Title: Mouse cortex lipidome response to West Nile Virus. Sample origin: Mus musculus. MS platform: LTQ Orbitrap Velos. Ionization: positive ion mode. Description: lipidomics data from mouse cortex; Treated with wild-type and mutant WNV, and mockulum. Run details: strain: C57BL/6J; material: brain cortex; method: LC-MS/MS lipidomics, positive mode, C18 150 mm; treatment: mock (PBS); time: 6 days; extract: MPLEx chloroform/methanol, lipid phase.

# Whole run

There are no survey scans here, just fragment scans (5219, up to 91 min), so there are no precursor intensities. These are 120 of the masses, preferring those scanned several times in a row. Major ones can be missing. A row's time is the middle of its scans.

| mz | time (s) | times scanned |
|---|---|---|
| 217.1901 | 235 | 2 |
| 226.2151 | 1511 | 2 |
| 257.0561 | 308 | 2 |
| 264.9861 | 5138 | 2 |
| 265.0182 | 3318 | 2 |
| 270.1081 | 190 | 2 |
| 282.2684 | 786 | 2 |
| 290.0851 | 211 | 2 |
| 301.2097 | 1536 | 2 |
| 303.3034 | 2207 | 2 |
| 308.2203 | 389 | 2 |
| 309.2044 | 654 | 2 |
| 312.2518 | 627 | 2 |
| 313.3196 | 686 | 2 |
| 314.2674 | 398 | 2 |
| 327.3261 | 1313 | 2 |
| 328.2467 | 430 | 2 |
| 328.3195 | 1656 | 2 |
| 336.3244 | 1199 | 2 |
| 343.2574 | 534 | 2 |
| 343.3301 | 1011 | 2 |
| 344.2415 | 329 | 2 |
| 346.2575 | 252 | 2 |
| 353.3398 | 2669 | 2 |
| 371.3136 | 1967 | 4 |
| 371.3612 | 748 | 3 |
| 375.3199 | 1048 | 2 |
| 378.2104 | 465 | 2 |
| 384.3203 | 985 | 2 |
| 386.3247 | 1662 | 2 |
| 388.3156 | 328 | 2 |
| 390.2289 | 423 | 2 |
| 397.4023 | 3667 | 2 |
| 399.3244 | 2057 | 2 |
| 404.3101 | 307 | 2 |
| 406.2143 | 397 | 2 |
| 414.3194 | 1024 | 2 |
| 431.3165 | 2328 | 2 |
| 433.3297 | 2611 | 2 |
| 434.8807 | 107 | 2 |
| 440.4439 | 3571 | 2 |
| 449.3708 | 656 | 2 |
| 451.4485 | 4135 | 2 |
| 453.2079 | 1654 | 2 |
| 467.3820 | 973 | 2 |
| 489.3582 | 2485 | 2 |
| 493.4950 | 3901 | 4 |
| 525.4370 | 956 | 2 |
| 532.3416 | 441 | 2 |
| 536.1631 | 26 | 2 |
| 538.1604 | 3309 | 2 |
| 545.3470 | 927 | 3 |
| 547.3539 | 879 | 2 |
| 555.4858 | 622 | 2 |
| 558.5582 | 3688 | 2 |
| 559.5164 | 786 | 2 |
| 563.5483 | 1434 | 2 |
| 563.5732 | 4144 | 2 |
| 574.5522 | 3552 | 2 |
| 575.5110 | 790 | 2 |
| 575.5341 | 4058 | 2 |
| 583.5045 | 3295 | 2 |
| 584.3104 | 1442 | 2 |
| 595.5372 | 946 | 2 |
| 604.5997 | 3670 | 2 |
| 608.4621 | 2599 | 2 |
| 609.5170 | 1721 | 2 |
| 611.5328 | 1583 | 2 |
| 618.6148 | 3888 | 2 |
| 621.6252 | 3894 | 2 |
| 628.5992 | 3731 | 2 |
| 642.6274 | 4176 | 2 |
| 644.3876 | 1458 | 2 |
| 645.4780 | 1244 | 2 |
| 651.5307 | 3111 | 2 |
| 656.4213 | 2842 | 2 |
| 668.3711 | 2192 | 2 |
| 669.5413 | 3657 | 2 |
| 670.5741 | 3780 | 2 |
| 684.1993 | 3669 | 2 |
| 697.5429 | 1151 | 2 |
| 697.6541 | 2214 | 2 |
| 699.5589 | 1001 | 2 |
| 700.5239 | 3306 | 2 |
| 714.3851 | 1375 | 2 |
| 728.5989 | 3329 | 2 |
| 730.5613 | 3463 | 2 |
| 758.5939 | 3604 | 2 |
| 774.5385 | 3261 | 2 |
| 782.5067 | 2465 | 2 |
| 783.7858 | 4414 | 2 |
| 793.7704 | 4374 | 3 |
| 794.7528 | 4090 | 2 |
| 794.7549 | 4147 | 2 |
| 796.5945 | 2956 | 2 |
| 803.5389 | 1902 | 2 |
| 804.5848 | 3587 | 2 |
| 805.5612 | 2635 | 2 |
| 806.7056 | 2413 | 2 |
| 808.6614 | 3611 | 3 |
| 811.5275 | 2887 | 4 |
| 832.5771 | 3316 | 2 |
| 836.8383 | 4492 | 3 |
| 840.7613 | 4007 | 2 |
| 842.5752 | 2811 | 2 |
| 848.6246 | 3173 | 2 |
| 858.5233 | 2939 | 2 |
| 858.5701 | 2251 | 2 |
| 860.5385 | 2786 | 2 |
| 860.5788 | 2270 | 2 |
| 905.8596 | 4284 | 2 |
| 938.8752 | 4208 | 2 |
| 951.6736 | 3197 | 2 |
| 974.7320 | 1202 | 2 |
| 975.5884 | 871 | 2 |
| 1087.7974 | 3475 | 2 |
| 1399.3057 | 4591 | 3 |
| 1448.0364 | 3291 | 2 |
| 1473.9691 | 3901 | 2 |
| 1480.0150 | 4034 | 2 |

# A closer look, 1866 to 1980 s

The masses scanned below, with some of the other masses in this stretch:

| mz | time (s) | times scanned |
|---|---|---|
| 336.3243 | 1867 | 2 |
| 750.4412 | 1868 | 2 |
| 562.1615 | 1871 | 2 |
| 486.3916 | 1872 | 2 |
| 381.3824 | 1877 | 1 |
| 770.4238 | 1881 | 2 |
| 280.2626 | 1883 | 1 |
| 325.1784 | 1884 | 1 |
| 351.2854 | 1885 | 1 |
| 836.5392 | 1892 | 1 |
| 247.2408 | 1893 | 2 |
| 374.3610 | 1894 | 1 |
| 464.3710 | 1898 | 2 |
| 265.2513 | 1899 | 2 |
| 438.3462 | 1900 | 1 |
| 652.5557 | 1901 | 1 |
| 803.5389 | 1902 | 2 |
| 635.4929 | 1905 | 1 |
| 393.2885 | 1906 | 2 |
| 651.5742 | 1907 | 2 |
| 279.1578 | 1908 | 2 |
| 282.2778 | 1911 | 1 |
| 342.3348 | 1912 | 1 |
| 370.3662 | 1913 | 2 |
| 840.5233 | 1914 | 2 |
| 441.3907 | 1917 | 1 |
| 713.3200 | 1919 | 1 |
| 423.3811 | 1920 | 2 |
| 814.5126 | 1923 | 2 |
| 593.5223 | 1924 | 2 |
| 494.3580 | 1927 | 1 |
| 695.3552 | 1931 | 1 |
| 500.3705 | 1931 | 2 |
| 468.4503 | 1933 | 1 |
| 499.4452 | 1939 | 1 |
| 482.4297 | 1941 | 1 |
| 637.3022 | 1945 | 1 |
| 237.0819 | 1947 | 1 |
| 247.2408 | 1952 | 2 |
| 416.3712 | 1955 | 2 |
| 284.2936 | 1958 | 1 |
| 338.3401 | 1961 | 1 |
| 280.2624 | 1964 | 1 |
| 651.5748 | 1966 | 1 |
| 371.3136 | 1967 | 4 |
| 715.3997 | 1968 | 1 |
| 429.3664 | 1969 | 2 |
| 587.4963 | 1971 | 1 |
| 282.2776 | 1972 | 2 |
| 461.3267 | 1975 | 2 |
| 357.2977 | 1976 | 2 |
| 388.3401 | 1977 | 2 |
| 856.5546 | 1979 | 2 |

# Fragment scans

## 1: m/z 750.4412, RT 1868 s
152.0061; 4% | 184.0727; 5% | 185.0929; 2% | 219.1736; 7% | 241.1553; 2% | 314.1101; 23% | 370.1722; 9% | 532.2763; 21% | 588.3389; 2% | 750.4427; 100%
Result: C44H61N3NaO6+; most likely C44H61N3O6 as [M+Na]+. No structure assigned. Confidence 0.86.
Chance of each structure for C44H61N3O6 [M+Na]+: 0.24 CC(C)(C)c1cc(Cn2c(=O)n(Cc3cc(C(C)(C)C)c(O)c(C(C)(C)C)c3)c(=O)n(Cc3cc(C(C)(C)C)c(O)c(C(C)(C)C)c3)c2=O)ccc1O; 0.03 CCCCc1cc(O)ccc1Cn1c(=O)n(Cc2cc(CCCC)c(O)c(CCCC)c2)c(=O)n(Cc2cc(CCCC)c(O)c(CCCC)c2)c1=O; 0.73 something else
Annotated peaks: 750.4427: C44H61N3NaO6+ precursor; 532.2763: C29H39N3NaO5+; 370.1722: C18H25N3NaO4+; 314.1101: C14H17N3NaO4+; 241.1553: C15H22NaO+; 219.1736: C15H23O+; 185.0929: C11H14NaO+; 152.0061: C3H3N3NaO3+

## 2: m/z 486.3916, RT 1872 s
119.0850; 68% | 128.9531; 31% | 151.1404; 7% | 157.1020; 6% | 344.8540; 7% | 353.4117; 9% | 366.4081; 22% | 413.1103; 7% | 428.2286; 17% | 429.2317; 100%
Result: Tentative composition C31H52NO3+. This scan alone may not settle the call. Much of the strong signal is not assigned to this ion.

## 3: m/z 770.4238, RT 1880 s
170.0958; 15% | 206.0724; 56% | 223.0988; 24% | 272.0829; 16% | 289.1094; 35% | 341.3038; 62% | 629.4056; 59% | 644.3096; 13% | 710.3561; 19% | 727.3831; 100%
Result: Precursor loses C2H8NO4P to 629.4056. Small ions: 170.0958 C12H12N+.

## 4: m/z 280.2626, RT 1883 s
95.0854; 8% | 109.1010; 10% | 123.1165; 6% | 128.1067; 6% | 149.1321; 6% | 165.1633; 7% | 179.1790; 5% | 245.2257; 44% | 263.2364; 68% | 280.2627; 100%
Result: Ion formula C18H34NO+; adduct and structure open. Confidence 1.00.
Annotated peaks: 280.2627: C18H34NO+ precursor; 263.2364: C18H31O+ (loss of NH3); 245.2257: C18H29+ (loss of H2O + NH3); 179.1790: C13H23+; 165.1633: C12H21+; 149.1321: C11H17+; 128.1067: C7H14NO+; 123.1165: C9H15+; 109.1010: C8H13+; 95.0854: C7H11+

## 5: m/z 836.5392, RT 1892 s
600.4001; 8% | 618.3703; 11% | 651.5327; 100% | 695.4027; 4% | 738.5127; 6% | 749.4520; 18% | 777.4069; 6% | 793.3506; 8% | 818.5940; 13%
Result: PS 40:6, C46H78NO10P, [M+H]+; phosphatidylserine by its class-specific fragments.
Annotated peaks: 600.4001: C32H59NO7P+

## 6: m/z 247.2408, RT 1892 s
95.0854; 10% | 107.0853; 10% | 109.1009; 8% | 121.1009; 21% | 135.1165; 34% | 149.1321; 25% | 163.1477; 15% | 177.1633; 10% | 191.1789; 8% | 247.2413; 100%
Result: Ion formula C18H31+; adduct and structure open. Confidence 1.00.
Annotated peaks: 247.2413: C18H31+ precursor; 191.1789: C14H23+ (loss of C4H8); 177.1633: C13H21+ (loss of C5H10); 163.1477: C12H19+ (loss of C6H12); 149.1321: C11H17+ (loss of C7H14); 135.1165: C10H15+; 121.1009: C9H13+; 109.1009: C8H13+; 107.0853: C8H11+; 95.0854: C7H11+

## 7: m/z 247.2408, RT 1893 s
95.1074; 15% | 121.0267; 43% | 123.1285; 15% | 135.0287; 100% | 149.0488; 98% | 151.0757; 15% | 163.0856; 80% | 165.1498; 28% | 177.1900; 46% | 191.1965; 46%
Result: Ion formula C18H31+; adduct and structure open. This scan alone may not settle the call. Much of the strong signal is not assigned to this ion.

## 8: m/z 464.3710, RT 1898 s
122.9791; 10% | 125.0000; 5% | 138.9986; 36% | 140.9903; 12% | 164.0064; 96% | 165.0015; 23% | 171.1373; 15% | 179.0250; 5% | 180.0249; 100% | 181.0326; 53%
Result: Tentative composition C28H50NO4+. This scan alone may not settle the call. Much of the strong signal is not assigned to this ion.

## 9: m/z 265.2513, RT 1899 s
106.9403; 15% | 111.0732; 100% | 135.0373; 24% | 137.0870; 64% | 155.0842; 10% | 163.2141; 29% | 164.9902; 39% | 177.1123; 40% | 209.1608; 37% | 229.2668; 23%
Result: Ion formula C18H33O+; adduct and structure open. This scan alone may not settle the call. Much of the strong signal is not assigned to this ion.

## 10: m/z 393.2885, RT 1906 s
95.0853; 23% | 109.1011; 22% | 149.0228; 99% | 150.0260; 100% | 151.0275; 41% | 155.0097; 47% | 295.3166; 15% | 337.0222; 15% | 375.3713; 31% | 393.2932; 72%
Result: Small ions: 109.1011 C8H13+, 95.0853 C7H11+.

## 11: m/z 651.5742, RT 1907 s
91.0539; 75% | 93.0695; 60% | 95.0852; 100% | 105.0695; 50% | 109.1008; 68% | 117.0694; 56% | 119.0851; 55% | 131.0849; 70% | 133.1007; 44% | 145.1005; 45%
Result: Small ions: 145.1005 C11H13+, 133.1007 C10H13+, 131.0849 C10H11+, 119.0851 C9H11+, 117.0694 C9H9+, 109.1008 C8H13+, 105.0695 C8H9+, 95.0852 C7H11+, 93.0695 C7H9+, 91.0539 C7H7+. Formula candidates: C38H75N4O4+, score 0.14.

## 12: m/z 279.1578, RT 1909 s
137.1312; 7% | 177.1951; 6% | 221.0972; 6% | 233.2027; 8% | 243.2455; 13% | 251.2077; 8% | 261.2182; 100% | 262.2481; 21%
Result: Ion formula C16H23O4+; adduct and structure open. This scan alone may not settle the call. Much of the strong signal is not assigned to this ion.

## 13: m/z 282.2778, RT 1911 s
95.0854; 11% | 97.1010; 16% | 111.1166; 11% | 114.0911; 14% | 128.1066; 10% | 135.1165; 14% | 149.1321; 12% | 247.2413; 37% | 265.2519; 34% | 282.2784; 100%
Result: A weak lead: FA 18:1 amide, C18H35NO, [M+H]+. Confidence 0.50.
Annotated peaks: 282.2784: C18H36NO+ precursor; 265.2519: C18H33O+ (loss of NH3); 247.2413: C18H31+ (loss of H2O + NH3); 149.1321: C11H17+; 135.1165: C10H15+; 128.1066: C7H14NO+; 114.0911: C6H12NO+; 111.1166: C8H15+; 97.1010: C7H13+; 95.0854: C7H11+

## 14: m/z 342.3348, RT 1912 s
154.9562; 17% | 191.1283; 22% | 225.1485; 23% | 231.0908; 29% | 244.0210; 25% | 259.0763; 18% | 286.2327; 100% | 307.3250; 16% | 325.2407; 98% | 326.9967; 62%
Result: Ion formula C21H44NO2+; adduct and structure open. This scan alone may not settle the call.

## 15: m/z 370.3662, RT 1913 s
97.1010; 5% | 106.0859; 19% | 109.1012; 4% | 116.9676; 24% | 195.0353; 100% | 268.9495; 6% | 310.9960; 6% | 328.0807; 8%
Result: Tentative composition C23H48NO2+. This scan alone may not settle the call. Much of the strong signal is not assigned to this ion.

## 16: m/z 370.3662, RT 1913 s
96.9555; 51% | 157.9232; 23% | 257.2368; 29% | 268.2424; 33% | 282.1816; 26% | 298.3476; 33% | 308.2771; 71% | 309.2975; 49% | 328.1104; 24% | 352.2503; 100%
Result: Tentative composition C23H48NO2+. This scan alone may not settle the call.

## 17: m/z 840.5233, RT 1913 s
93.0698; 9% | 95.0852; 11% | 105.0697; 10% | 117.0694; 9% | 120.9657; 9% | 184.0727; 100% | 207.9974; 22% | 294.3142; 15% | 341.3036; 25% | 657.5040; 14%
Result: Small ions: 117.0694 C9H9+, 105.0697 C8H9+, 95.0852 C7H11+, 93.0698 C7H9+.

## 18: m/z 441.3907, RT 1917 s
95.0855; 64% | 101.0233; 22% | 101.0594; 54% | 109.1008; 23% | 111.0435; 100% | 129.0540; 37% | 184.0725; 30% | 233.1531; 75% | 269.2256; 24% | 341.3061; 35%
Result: Tentative composition C27H53O4+. This scan alone may not settle the call.

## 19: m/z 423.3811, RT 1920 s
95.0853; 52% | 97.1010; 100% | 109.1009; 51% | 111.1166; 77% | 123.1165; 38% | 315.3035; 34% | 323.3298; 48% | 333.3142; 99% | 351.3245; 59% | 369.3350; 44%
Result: Tentative composition C27H51O3+. Confidence 0.81.
Annotated peaks: 369.3350: C23H45O3+ (loss of C4H6); 351.3245: C23H43O2+ (loss of C4H8O); 333.3142: C23H41O+ (loss of C4H10O2); 323.3298: C22H43O+; 123.1165: C9H15+; 111.1166: C8H15+; 109.1009: C8H13+; 97.1010: C7H13+; 95.0853: C7H11+

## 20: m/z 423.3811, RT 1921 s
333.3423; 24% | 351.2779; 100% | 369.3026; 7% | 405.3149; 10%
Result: Tentative composition C27H51O3+. This scan alone may not settle the call. Much of the strong signal is not assigned to this ion.

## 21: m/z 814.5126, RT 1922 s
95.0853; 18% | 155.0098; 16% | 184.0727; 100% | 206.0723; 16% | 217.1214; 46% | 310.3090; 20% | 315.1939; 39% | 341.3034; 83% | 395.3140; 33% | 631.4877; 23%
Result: Small ions: 95.0853 C7H11+.

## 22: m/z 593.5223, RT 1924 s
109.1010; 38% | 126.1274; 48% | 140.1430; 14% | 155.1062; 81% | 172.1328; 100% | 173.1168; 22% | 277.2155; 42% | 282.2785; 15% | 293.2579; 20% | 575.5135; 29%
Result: Tentative composition C36H69N2O4+. Confidence 0.65.
Annotated peaks: 575.5135: C36H67N2O3+ (loss of H2O); 293.2579: C18H33N2O+; 282.2785: C18H36NO+; 277.2155: C18H29O2+; 173.1168: C9H17O3+; 172.1328: C9H18NO2+; 155.1062: C9H15O2+; 140.1430: C9H18N+; 126.1274: C8H16N+; 109.1010: C8H13+

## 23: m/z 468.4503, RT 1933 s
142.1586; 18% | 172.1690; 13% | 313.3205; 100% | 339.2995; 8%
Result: Tentative composition C28H58N3O2+. Confidence 0.62.
Annotated peaks: 339.2995: C20H39N2O2+; 313.3205: C19H41N2O+; 172.1690: C10H22NO+; 142.1586: C9H20N+

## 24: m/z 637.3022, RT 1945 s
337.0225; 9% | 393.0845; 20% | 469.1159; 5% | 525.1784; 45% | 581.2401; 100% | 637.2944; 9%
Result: Precursor loses C4H8 to 581.2401. Formula candidates: C28H46N4NaO11+, score 0.09.

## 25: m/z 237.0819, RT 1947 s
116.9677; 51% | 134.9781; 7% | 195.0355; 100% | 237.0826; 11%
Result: Likely inorganic or metal-containing ion. Confidence 0.93.

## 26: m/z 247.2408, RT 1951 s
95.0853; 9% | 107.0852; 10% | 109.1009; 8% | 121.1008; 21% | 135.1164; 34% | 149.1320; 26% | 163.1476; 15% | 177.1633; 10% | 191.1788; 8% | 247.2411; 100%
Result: Ion formula C18H31+; adduct and structure open. Confidence 1.00.
Annotated peaks: 247.2411: C18H31+ precursor; 191.1788: C14H23+ (loss of C4H8); 177.1633: C13H21+ (loss of C5H10); 163.1476: C12H19+ (loss of C6H12); 149.1320: C11H17+ (loss of C7H14); 135.1164: C10H15+; 121.1008: C9H13+; 109.1009: C8H13+; 107.0852: C8H11+; 95.0853: C7H11+

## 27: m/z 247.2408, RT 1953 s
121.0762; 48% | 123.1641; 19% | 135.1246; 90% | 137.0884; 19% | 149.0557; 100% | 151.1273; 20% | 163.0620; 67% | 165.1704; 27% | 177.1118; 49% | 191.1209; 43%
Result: Ion formula C18H31+; adduct and structure open. This scan alone may not settle the call. Much of the strong signal is not assigned to this ion.

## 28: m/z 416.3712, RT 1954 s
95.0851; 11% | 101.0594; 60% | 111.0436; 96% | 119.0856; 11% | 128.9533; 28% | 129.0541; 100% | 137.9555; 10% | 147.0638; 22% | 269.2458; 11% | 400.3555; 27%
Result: C24H50NO4+; most likely C24H46O4 as [M+NH4]+. No structure assigned. Confidence 0.83. Class: Fatty Acyls.
Chance of each structure for C24H46O4 [M+NH4]+: 0.07 6-octadecoxy-6-oxohexanoic acid, CCCCCCCCCCCCCCCCCCOC(=O)CCCCC(=O)O; 0.07 6-(16-methylheptadecoxy)-6-oxohexanoic acid, CC(C)CCCCCCCCCCCCCCCOC(=O)CCCCC(=O)O; 0.06 bis(7-methyloctyl) hexanedioate, CC(C)CCCCCCOC(=O)CCCCC(=O)OCCCCCCC(C)C; 0.80 something else
Annotated peaks: 269.2458: C17H33O2+; 129.0541: C6H9O3+; 119.0856: C9H11+; 111.0436: C6H7O2+; 101.0594: C5H9O2+; 95.0851: C7H11+

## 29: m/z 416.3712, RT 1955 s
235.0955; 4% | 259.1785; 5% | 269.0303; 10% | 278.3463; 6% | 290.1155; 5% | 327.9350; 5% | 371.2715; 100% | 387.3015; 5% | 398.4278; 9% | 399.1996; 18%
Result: Tentative composition C24H50NO4+.

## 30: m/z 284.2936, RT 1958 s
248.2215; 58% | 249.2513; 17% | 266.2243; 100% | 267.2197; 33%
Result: Tentative composition C18H38NO+. This scan alone may not settle the call. Much of the strong signal is not assigned to this ion.

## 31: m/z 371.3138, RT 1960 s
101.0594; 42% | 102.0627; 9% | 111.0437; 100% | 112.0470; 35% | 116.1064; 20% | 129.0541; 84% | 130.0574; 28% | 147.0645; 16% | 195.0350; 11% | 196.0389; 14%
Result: Tentatively Di(2-ethylhexyl) adipate, CCCCC(CC)COC(=O)CCCCC(=O)OCC(CC)CCCC (C22H42O4, [M+H]+). Confidence 0.69.
Chance of each structure for C22H42O4 [M+H]+: 0.69 Di(2-ethylhexyl) adipate, CCCCC(CC)COC(=O)CCCCC(=O)OCC(CC)CCCC; 0.08 Dioctyl adipate, CCCCCCCCOC(=O)CCCCC(=O)OCCCCCCCC; 0.23 something else
Annotated peaks: 147.0645: C6H11O4+; 129.0541: C6H9O3+; 111.0437: C6H7O2+; 101.0594: C5H9O2+

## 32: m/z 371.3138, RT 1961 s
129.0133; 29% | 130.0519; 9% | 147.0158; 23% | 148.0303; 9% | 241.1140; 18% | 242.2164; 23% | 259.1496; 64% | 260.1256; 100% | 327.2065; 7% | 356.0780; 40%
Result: Ion formula C22H43O4+; adduct and structure open. This scan alone may not settle the call. Much of the strong signal is not assigned to this ion.

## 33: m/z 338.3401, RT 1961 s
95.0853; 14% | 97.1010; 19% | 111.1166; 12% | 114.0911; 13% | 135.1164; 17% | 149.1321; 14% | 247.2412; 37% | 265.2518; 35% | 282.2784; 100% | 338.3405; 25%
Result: C22H44NO+; most likely C22H43NO as [M+H]+. No structure assigned. Confidence 0.95.
Chance of each structure for C22H43NO [M+H]+: 0.12 N-tert-butyloctadec-9-enamide, CCCCCCCCC=CCCCCCCCC(=O)NC(C)(C)C; 0.88 something else
Annotated peaks: 338.3405: C22H44NO+ precursor; 282.2784: C18H36NO+ (loss of C4H8); 265.2518: C18H33O+ (loss of C4H11N); 149.1321: C11H17+; 135.1164: C10H15+; 114.0911: C6H12NO+; 111.1166: C8H15+; 97.1010: C7H13+; 95.0853: C7H11+

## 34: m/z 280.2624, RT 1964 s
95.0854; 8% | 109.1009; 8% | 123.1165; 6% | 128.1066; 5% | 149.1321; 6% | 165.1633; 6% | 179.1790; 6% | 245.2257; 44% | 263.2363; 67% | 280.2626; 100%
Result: Ion formula C18H34NO+; adduct and structure open. Confidence 1.00.
Annotated peaks: 280.2626: C18H34NO+ precursor; 263.2363: C18H31O+ (loss of NH3); 245.2257: C18H29+ (loss of H2O + NH3); 179.1790: C13H23+; 165.1633: C12H21+; 149.1321: C11H17+; 128.1066: C7H14NO+; 123.1165: C9H15+; 109.1009: C8H13+; 95.0854: C7H11+

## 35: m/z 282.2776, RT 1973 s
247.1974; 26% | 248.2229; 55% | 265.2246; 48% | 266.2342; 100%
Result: Tentative composition C18H36NO+. Much of the strong signal is not assigned to this ion.

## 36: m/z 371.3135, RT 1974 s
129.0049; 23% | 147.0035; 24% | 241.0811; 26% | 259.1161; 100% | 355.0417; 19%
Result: Ion formula C22H43O4+; adduct and structure open. This scan alone may not settle the call. Much of the strong signal is not assigned to this ion.

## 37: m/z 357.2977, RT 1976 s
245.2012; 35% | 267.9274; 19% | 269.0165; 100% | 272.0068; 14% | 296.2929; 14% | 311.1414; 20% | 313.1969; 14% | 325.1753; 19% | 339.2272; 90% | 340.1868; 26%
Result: Tentative composition C21H41O4+. This scan alone may not settle the call. Much of the strong signal is not assigned to this ion.

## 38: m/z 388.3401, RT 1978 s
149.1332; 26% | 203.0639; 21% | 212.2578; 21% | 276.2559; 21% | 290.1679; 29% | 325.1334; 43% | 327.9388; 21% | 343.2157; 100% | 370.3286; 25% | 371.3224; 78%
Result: Tentative composition C22H46NO4+. Much of the strong signal is not assigned to this ion.

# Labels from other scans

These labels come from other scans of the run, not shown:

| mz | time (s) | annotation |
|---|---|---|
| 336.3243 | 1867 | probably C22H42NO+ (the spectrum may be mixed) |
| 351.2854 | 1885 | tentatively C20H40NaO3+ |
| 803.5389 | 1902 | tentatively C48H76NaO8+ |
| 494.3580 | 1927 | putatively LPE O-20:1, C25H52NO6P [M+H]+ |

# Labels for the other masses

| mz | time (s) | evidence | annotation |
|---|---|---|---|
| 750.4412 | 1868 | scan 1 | probably C44H61N3O6 [M+Na]+ |
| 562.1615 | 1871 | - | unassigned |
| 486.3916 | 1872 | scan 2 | tentatively C31H52NO3+ (the spectrum may be mixed) |
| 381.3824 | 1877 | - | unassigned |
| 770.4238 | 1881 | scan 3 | unassigned |
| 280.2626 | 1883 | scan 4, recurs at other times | C18H34NO+ (perhaps background, or a peak's tail) |
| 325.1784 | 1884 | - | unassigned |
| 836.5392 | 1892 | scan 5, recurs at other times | PS 40:6, C46H78NO10P [M+H]+ (perhaps background, or a peak's tail) |
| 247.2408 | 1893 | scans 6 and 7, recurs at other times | C18H31+ (perhaps background, or a peak's tail) |
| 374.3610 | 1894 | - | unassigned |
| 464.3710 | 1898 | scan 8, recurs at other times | tentatively C28H50NO4+ (the spectrum may be mixed) (perhaps background, or a peak's tail) |
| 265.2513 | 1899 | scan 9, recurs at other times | probably C18H33O+ (the spectrum may be mixed) (perhaps background, or a peak's tail) |
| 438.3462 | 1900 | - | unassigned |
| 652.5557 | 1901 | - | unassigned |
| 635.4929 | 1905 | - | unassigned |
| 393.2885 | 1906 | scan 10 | unassigned |
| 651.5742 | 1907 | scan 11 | unassigned |
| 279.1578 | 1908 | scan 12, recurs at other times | probably C16H23O4+ (the spectrum may be mixed) (perhaps background, or a peak's tail) |
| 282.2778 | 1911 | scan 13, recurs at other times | tentatively FA 18:1 amide, C18H35NO [M+H]+, usually a lab contaminant (perhaps background, or a peak's tail) |
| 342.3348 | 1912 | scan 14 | probably C21H44NO2+ |
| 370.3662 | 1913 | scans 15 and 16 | tentatively C23H48NO2+ (the spectrum may be mixed) |
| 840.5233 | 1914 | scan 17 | unassigned |
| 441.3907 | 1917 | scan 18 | tentatively C27H53O4+ |
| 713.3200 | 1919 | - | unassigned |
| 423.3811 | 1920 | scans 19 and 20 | tentatively C27H51O3+ |
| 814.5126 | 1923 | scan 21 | unassigned |
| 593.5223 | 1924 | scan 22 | tentatively C36H69N2O4+ |
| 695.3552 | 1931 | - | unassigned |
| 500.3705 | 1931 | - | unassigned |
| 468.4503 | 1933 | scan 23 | tentatively C28H58N3O2+ |
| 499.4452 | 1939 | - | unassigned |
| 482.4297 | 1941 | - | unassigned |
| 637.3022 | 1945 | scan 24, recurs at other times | unassigned (perhaps background, or a peak's tail) |
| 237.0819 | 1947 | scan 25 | probably an inorganic or metal-containing ion |
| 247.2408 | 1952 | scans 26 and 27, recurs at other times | C18H31+ (perhaps background, or a peak's tail) |
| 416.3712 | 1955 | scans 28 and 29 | probably C24H46O4 [M+NH4]+ |
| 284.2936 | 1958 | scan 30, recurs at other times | tentatively C18H38NO+ (the spectrum may be mixed) (perhaps background, or a peak's tail) |
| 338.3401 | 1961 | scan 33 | probably C22H43NO [M+H]+ |
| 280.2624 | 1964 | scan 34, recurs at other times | C18H34NO+ (perhaps background, or a peak's tail) |
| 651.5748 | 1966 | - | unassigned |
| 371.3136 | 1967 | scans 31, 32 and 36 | tentatively Di(2-ethylhexyl) adipate, C22H42O4 [M+H]+, usually a lab contaminant |
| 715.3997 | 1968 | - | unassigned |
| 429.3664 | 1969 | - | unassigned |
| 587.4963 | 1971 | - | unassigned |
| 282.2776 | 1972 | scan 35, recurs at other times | tentatively C18H36NO+ (the spectrum may be mixed) (perhaps background, or a peak's tail) |
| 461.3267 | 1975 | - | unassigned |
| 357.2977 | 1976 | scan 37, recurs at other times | tentatively C21H41O4+ (the spectrum may be mixed) (perhaps background, or a peak's tail) |
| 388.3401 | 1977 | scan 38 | tentatively C22H46NO4+ (the spectrum may be mixed) |
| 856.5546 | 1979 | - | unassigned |